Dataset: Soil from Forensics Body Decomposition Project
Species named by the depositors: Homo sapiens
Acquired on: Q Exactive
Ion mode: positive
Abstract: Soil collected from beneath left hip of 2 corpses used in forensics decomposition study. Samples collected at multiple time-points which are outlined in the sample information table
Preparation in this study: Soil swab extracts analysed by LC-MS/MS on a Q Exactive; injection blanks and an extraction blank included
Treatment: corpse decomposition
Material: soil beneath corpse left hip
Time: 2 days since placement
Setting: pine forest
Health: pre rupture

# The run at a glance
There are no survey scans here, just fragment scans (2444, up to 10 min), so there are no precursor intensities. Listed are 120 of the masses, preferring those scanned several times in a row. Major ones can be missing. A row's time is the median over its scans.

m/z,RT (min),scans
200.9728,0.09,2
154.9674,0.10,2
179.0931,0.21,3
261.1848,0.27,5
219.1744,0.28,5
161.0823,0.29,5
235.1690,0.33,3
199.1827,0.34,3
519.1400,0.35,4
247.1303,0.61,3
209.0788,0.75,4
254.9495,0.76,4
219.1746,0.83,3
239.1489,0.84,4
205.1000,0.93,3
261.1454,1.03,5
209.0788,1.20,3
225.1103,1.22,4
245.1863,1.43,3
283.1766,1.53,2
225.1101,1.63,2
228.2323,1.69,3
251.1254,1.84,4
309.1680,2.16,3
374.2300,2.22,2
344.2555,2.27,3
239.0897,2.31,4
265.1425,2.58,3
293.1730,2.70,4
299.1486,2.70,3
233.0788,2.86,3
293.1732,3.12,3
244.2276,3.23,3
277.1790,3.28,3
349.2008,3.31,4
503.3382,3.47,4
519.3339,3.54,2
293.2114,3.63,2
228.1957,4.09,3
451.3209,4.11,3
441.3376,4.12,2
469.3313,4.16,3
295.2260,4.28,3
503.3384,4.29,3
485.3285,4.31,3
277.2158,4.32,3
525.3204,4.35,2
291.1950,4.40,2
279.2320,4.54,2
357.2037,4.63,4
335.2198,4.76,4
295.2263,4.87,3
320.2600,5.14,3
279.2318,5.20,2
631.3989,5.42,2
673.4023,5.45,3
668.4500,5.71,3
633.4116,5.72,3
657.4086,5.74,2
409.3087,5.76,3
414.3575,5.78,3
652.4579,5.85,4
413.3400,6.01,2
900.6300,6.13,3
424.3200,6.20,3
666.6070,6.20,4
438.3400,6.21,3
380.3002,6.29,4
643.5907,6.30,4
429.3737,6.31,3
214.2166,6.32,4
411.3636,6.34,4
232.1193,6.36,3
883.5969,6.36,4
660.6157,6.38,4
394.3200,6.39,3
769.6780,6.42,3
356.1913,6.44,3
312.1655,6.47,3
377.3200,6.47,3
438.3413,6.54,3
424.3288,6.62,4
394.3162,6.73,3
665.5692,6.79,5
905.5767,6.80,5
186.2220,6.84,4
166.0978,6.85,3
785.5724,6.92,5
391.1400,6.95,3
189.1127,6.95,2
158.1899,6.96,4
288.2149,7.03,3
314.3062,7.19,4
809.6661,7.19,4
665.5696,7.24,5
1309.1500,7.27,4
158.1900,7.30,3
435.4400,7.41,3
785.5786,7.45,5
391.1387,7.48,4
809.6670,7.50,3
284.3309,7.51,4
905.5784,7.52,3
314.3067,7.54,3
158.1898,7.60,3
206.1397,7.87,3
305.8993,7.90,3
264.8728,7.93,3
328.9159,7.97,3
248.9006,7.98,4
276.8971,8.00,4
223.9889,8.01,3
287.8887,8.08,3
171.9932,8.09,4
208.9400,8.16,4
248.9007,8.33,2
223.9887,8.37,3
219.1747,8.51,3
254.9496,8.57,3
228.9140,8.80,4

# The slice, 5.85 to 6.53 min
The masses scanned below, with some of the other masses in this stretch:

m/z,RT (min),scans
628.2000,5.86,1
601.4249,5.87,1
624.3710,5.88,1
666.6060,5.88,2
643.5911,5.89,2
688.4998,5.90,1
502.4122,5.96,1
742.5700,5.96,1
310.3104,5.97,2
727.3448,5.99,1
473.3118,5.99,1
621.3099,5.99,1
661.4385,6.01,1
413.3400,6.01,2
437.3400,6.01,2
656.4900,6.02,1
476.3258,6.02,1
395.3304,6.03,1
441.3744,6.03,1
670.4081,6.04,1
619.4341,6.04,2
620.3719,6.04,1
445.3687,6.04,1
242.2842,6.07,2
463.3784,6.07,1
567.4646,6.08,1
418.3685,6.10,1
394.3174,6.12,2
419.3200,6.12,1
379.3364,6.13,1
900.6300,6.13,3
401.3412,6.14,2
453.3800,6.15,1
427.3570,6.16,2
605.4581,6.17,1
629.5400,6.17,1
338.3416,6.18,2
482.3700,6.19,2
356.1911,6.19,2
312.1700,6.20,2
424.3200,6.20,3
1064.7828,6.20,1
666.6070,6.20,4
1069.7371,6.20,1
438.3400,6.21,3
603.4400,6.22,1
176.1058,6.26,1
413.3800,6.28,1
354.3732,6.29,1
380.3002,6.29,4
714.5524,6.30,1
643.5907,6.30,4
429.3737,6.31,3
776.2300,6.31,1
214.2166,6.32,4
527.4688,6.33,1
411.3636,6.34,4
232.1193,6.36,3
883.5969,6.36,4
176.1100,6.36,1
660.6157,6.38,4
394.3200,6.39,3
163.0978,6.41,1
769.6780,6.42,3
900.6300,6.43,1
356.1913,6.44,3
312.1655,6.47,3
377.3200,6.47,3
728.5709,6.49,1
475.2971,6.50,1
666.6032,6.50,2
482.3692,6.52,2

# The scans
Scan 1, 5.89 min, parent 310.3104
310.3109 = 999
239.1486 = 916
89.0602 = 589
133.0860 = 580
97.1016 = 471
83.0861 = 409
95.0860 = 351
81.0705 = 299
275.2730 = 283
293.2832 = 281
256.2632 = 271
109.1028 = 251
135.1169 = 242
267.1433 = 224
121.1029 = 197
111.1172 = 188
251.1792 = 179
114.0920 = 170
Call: Ion formula probably C20H40NO+. Estimated probability 0.67.
Peak assignments:
- 310.3109 precursor
- 293.2832 C20H37O+ (loss of NH3)
- 275.2730 C20H35+ (loss of H2O + NH3)
- 256.2632 C16H34NO+ (loss of C4H6)
- 135.1169 C10H15+
- 114.0920 C6H12NO+ (loss of C14H28)
- 111.1172 C8H15+ (loss of C12H25NO)
- 97.1016 C7H13+
- 95.0860 C7H11+
- 83.0861 C6H11+
- 81.0705 C6H9+

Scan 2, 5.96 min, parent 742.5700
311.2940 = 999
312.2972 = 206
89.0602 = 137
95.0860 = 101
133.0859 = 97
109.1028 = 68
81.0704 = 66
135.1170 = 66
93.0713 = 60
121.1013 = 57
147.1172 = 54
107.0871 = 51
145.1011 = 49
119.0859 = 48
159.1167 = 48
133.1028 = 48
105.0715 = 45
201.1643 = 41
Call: [M+NH4]+ of C38H76O12; a weak lead is CCCCCCCCCCCCCCCCCC(=O)OCCOCCOCCOCCOCCOCCOCCOCCOCCOCCO or something close to it. Estimated probability 0.58.
Peak assignments:
- 311.2940 C20H39O2+
- 201.1643 C15H21+
- 159.1167 C12H15+
- 147.1172 C11H15+
- 145.1011 C11H13+
- 135.1170 C10H15+
- 133.0859 C6H13O3+
- 119.0859 C9H11+
- 95.0860 C7H11+
- 89.0602 C4H9O2+
- 81.0704 C6H9+

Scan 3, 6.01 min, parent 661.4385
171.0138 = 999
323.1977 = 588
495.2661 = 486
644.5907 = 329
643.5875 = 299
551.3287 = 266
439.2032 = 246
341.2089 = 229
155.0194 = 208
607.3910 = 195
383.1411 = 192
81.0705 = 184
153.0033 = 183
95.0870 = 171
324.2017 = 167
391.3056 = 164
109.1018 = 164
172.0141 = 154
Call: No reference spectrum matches. No confident formula. Small ions: 109.1018 C8H13+, 81.0705 C6H9+.

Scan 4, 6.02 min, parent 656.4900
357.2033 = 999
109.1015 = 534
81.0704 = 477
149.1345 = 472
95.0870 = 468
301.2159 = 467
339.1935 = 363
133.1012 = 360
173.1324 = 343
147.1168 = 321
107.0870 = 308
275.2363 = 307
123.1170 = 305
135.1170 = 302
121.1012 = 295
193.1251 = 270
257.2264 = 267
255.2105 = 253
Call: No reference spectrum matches. No confident formula. Small ions: 173.1324 C13H17+, 147.1168 C11H15+, 135.1170 C10H15+, 133.1012 C10H13+, 123.1170 C9H15+, 109.1015 C8H13+, 81.0704 C6H9+.

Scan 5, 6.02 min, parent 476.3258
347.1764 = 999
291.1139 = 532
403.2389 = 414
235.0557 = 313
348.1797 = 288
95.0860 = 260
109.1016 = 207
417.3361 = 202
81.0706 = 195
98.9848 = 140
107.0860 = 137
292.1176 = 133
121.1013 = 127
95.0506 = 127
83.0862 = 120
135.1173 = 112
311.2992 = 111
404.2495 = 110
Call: Tentatively Elacestrant, CCNCCc1ccc(CN(CC)c2cc(OC)ccc2C2CCc3cc(O)ccc3C2)cc1 (C30H38N2O2, [M+NH4]+). Estimated probability 0.56.
Possible structures for C30H38N2O2 [M+NH4]+ (probability):
- Elacestrant, CCNCCc1ccc(CN(CC)c2cc(OC)ccc2C2CCc3cc(O)ccc3C2)cc1 (56%)
- something else (44%)
Peak assignments:
- 403.2389 C26H31N2O2+ (loss of C4H11N)
- 347.1764 C22H23N2O2+ (loss of C8H19N)
- 291.1139 C18H15N2O2+ (loss of C12H27N)
- 135.1173 C10H15+
- 109.1016 C8H13+
- 107.0860 C8H11+
- 95.0860 C7H11+
- 83.0862 C6H11+
- 81.0706 C6H9+

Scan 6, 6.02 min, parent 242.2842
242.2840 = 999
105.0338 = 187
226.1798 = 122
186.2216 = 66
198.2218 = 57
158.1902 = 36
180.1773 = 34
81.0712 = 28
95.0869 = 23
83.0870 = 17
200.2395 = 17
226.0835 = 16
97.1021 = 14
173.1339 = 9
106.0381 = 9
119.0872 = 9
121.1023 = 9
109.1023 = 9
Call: Ion formula probably C16H36N+. This spectrum alone may not be enough to confirm it.

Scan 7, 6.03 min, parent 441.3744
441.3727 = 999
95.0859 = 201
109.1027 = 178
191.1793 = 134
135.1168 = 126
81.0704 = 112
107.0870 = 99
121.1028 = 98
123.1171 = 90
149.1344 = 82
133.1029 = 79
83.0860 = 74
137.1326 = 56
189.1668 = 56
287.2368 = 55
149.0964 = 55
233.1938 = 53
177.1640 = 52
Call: Likely 11-oxo-alpha-amyrin, CC1CCC2(C)CCC3(C)C(=CC(=O)C4C5(C)CCC(O)C(C)(C)C5CCC43C)C2C1C or a close isomer (C30H48O2, [M+H]+).

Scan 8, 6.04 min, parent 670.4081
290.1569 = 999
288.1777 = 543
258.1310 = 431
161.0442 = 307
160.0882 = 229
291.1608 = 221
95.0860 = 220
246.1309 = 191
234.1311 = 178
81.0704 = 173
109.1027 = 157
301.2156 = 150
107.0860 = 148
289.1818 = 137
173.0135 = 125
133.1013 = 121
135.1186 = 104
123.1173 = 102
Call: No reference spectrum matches. No confident formula. Small ions: 133.1013 C10H13+, 123.1173 C9H15+, 107.0860 C8H11+, 95.0860 C7H11+, 81.0704 C6H9+.

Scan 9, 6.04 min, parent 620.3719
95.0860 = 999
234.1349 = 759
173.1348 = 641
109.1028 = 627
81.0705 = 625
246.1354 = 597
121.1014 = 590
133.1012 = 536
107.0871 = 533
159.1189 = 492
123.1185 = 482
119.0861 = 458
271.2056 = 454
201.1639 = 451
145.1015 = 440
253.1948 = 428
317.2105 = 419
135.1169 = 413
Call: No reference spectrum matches. No confident formula. Small ions: 145.1015 C11H13+, 135.1169 C10H15+, 133.1012 C10H13+, 119.0861 C9H11+, 95.0860 C7H11+, 81.0705 C6H9+.

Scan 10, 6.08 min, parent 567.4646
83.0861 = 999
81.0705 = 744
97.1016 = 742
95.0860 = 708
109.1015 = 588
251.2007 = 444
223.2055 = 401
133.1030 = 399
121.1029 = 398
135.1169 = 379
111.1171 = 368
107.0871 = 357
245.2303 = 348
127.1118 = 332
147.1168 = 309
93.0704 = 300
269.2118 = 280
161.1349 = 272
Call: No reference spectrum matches. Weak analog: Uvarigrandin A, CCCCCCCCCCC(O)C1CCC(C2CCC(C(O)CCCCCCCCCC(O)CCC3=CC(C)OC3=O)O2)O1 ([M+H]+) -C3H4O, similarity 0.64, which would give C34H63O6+. No confident formula. Small ions: 147.1168 C11H15+, 135.1169 C10H15+, 111.1171 C8H15+, 109.1015 C8H13+, 97.1016 C7H13+, 95.0860 C7H11+, 93.0704 C7H9+, 83.0861 C6H11+, 81.0705 C6H9+.

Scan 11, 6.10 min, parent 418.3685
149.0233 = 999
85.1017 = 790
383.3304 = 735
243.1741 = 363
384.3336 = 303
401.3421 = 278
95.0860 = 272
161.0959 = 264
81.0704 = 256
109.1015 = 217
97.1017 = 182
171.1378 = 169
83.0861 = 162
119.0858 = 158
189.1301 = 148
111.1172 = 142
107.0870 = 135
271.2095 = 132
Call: Ion C27H48NO2+, likely [M+NH4]+ of C27H44O2; structure open. Estimated probability 0.76.
Possible structures for C27H44O2 [M+NH4]+ (probability):
- Calcidiol, C=C1CCC(O)CC1=CC=C1CCCC2(C)C1CCC2C(C)CCCC(C)(C)O (33%)
- alfacalcidol, C=C1C(=CC=C2CCCC3(C)C2CCC3C(C)CCCC(C)C)CC(O)CC1O (7%)
- 3-(4-octadecylphenyl)prop-2-enoic acid, CCCCCCCCCCCCCCCCCCc1ccc(C=CC(=O)O)cc1 (3%)
- something else (57%)
Peak assignments:
- 401.3421 C27H45O2+ (loss of NH3)
- 383.3304 C27H43O+ (loss of H2O + NH3)
- 171.1378 C10H19O2+
- 161.0959 C11H13O+
- 119.0858 C9H11+
- 111.1172 C8H15+
- 109.1015 C8H13+
- 97.1017 C7H13+
- 95.0860 C7H11+
- 85.1017 C6H13+
- 83.0861 C6H11+
- 81.0704 C6H9+

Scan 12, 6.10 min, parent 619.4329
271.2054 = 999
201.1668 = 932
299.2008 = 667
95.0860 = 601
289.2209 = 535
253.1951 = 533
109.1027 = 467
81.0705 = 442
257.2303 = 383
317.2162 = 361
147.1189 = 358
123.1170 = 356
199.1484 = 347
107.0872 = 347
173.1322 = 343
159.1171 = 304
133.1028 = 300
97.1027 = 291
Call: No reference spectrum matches. No confident formula. Small ions: 173.1322 C13H17+, 159.1171 C12H15+, 123.1170 C9H15+, 95.0860 C7H11+, 81.0705 C6H9+.

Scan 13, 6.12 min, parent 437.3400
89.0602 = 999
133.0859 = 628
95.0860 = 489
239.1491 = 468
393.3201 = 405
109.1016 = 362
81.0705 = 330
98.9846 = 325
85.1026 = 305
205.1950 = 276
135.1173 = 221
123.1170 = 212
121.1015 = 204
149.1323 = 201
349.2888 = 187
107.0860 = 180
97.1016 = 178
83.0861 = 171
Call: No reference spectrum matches. No confident formula. Small ions: 149.1323 C11H17+, 135.1173 C10H15+, 123.1170 C9H15+, 109.1016 C8H13+, 107.0860 C8H11+, 97.1016 C7H13+, 95.0860 C7H11+, 89.0602 C4H9O2+, 83.0861 C6H11+, 81.0705 C6H9+.

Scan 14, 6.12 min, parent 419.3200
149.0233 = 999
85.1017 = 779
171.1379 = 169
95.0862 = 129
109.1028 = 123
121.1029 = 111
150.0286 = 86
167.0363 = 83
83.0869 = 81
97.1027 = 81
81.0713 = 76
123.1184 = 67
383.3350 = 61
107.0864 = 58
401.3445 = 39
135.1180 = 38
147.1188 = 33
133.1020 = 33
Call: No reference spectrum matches. Candidate ion formulas, none certain: C23H47O4S+, score 0.11. Small ions: 107.0864 C8H11+, 95.0862 C7H11+, 85.1017 C6H13+.

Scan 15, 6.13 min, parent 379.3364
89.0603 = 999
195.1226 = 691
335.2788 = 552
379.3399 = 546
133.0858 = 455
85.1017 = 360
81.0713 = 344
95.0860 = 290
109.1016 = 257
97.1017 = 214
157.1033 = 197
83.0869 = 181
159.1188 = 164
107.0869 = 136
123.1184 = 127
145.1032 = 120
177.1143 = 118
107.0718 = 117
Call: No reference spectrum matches. No confident formula. Small ions: 109.1016 C8H13+, 97.1017 C7H13+, 95.0860 C7H11+, 89.0603 C4H9O2+, 85.1017 C6H13+.

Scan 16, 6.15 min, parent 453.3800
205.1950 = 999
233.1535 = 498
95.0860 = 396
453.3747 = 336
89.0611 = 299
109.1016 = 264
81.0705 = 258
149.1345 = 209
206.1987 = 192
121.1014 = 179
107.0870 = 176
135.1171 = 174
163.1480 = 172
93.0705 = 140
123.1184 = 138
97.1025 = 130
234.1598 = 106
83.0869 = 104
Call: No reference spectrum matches. No confident formula. Small ions: 163.1480 C12H19+, 135.1171 C10H15+, 109.1016 C8H13+, 95.0860 C7H11+, 93.0705 C7H9+, 81.0705 C6H9+.

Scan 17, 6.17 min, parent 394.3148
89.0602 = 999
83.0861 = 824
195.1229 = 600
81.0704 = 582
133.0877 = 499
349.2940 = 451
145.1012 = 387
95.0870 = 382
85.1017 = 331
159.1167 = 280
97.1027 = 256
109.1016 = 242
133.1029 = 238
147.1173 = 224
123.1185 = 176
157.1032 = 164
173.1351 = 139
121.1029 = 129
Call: Ion C20H44NO6+, likely [M+NH4]+ of C20H40O6; structure open. Estimated probability 0.78.
Peak assignments:
- 349.2940 C19H41O5+ (loss of CH3NO)
- 195.1229 C8H19O5+ (loss of C12H25NO)
- 159.1167 C12H15+
- 147.1173 C11H15+
- 145.1012 C11H13+
- 109.1016 C8H13+
- 89.0602 C4H9O2+
- 85.1017 C6H13+
- 83.0861 C6H11+
- 81.0704 C6H9+

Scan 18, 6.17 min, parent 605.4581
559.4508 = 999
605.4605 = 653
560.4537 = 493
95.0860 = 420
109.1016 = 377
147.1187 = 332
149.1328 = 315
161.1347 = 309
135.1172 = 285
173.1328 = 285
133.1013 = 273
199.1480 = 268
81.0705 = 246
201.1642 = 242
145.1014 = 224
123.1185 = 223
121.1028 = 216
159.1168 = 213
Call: Ion formula probably C40H61O4+. Estimated probability 0.59.
Peak assignments:
- 605.4605 precursor
- 559.4508 C39H59O2+ (loss of CH2O2)
- 201.1642 C15H21+
- 199.1480 C15H19+
- 173.1328 C13H17+
- 159.1168 C12H15+
- 149.1328 C11H17+
- 145.1014 C11H13+
- 135.1172 C10H15+
- 133.1013 C10H13+
- 109.1016 C8H13+
- 95.0860 C7H11+
- 81.0705 C6H9+

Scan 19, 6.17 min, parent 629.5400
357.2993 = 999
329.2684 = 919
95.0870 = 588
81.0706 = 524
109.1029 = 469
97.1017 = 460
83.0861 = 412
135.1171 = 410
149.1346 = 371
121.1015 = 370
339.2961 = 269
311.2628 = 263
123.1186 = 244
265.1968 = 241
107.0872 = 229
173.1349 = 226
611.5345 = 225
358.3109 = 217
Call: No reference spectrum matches. No confident formula. Small ions: 135.1171 C10H15+, 97.1017 C7H13+, 83.0861 C6H11+, 81.0706 C6H9+.

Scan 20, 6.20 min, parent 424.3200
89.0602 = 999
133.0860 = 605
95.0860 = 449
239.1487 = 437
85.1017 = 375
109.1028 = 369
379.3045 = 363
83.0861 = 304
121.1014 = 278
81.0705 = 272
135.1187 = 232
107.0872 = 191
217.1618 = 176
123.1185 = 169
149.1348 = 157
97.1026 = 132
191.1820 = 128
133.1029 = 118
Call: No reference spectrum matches. No confident formula. Small ions: 95.0860 C7H11+, 89.0602 C4H9O2+, 85.1017 C6H13+, 83.0861 C6H11+, 81.0705 C6H9+.

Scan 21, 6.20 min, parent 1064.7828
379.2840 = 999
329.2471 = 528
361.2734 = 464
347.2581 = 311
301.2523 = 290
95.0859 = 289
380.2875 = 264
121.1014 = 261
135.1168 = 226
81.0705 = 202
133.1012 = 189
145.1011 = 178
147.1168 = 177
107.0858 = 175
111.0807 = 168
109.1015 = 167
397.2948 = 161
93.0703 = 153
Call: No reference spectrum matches. No confident formula. Small ions: 147.1168 C11H15+, 145.1011 C11H13+, 135.1168 C10H15+, 133.1012 C10H13+, 109.1015 C8H13+, 107.0858 C8H11+, 95.0859 C7H11+, 93.0703 C7H9+, 81.0705 C6H9+.

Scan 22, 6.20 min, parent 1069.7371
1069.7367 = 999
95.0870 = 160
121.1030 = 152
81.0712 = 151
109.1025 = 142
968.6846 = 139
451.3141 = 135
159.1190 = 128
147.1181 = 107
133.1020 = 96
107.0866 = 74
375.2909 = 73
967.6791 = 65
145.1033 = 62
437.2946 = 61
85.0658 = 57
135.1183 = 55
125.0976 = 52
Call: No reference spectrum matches. No confident formula. Small ions: 147.1181 C11H15+, 133.1020 C10H13+, 107.0866 C8H11+, 85.0658 C5H9O+.

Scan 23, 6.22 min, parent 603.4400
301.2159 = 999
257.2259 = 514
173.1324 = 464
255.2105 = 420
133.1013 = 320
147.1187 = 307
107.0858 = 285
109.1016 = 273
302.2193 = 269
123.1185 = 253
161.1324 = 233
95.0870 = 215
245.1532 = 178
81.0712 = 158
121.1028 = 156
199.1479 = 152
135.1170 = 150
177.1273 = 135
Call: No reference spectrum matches. No confident formula. Small ions: 173.1324 C13H17+, 161.1324 C12H17+, 135.1170 C10H15+, 133.1013 C10H13+, 109.1016 C8H13+, 107.0858 C8H11+.

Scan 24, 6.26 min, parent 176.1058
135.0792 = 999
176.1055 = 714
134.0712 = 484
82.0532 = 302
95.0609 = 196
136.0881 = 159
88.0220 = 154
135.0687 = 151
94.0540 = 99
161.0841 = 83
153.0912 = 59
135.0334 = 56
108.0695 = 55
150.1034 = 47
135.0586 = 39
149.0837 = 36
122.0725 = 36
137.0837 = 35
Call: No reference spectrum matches. No confident formula. Small ions: 134.0712 C7H8N3+.

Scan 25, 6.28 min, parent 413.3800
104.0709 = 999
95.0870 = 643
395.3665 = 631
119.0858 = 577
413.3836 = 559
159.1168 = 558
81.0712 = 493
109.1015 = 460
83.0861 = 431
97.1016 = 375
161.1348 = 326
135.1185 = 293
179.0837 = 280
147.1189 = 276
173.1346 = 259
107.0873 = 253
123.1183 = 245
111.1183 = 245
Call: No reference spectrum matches. No confident formula. Small ions: 159.1168 C12H15+, 119.0858 C9H11+, 109.1015 C8H13+, 104.0709 C4H10NO2+, 97.1016 C7H13+, 83.0861 C6H11+.

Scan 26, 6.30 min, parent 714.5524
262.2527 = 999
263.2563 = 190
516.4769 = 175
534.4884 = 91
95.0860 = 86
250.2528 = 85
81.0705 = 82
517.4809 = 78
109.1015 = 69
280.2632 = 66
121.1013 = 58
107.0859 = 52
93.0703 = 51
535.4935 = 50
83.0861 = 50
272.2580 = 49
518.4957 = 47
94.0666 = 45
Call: Tentatively the lipid HexCer 34:2;O3 (C40H75NO9, [M+H]+). Estimated probability 0.50.
Peak assignments:
- 534.4884 C34H64NO3+ (loss of C6H12O6)
- 518.4957 C34H64NO2+ (loss of C6H12O7)
- 516.4769 C34H62NO2+ (loss of C6H14O7)
- 280.2632 C18H34NO+
- 272.2580 C16H34NO2+
- 262.2527 C18H32N+
- 250.2528 C17H32N+
- 109.1015 C8H13+
- 107.0859 C8H11+
- 95.0860 C7H11+
- 93.0703 C7H9+
- 83.0861 C6H11+
- 81.0705 C6H9+

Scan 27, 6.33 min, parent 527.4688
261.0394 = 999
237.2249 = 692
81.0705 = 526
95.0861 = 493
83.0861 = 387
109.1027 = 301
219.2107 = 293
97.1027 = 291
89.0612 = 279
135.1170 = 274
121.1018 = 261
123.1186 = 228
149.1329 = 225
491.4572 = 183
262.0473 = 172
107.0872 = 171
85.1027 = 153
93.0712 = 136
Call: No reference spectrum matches. No confident formula. Small ions: 149.1329 C11H17+, 135.1170 C10H15+, 95.0861 C7H11+, 83.0861 C6H11+, 81.0705 C6H9+.

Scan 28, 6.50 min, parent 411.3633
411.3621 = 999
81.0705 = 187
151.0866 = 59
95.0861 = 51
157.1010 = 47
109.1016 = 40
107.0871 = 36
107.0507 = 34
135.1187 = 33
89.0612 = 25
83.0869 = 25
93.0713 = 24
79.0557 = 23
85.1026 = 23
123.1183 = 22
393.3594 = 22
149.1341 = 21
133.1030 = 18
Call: Ion formula probably C29H47O+. Another ion of the same compound would help confirm this.

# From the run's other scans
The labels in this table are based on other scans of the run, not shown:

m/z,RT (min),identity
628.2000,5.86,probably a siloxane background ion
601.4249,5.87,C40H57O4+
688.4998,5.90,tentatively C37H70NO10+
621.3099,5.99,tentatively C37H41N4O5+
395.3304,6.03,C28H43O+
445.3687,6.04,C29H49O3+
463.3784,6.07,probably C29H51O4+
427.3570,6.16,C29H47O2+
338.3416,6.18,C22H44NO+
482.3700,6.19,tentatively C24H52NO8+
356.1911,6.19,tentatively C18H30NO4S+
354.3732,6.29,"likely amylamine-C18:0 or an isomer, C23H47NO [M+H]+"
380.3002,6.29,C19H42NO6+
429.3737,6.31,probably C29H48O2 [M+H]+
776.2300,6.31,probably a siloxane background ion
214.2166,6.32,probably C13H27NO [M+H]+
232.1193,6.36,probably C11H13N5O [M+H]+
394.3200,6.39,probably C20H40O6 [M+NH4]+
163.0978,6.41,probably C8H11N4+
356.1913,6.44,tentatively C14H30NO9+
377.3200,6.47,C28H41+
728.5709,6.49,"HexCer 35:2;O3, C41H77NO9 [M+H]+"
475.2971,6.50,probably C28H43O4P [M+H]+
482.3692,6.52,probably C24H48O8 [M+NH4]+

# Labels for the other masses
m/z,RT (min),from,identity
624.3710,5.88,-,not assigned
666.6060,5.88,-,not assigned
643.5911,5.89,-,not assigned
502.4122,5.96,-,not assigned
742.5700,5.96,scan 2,"tentatively CCCCCCCCCCCCCCCCCC(=O)OCCOCCOCCOCCOCCOCCOCCOCCOCCOCCO or an isomer, C38H76O12 [M+NH4]+, usually a lab contaminant"
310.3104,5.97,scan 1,tentatively C20H40NO+
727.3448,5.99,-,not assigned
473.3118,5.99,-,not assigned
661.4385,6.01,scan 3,not assigned
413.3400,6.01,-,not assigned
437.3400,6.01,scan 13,not assigned
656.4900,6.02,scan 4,not assigned
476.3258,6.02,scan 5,"tentatively Elacestrant, C30H38N2O2 [M+NH4]+"
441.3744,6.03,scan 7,"likely 11-oxo-alpha-amyrin or an isomer, C30H48O2 [M+H]+"
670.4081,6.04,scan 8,not assigned
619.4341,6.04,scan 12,not assigned
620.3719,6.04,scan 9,not assigned
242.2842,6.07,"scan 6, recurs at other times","tentatively C16H36N+ (perhaps background, or a peak's tail)"
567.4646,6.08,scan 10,not assigned
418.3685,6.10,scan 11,probably C27H44O2 [M+NH4]+
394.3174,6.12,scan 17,probably C20H40O6 [M+NH4]+
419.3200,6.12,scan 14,not assigned
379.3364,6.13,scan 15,not assigned
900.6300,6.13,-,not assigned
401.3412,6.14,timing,probably [M+H]+ of the molecule that gives 418.3685 (C27H44O2)
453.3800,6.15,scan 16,not assigned
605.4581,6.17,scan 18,tentatively C40H61O4+
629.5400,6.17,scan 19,not assigned
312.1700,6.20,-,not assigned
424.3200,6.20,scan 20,not assigned
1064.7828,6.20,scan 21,not assigned
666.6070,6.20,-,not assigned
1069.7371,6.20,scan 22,not assigned
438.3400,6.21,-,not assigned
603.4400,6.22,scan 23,not assigned
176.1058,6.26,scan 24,not assigned
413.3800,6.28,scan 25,not assigned
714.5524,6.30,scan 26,"tentatively HexCer 34:2;O3, C40H75NO9 [M+H]+"
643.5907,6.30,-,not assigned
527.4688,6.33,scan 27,not assigned
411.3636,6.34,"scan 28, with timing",probably [M+H-H2O]+ of the molecule that gives 429.3737 (C29H48O2)
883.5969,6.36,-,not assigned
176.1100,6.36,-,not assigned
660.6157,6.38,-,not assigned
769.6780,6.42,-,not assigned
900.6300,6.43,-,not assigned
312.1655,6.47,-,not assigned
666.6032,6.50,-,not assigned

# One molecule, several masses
- At 6.10 min, 2 masses probably come from one molecule, C27H44O2: 418.3685 [M+NH4]+ and 401.3412 [M+H]+.
- At 6.31 min, 2 masses probably come from one molecule, C29H48O2: 429.3737 [M+H]+ and 411.3636 [M+H-H2O]+.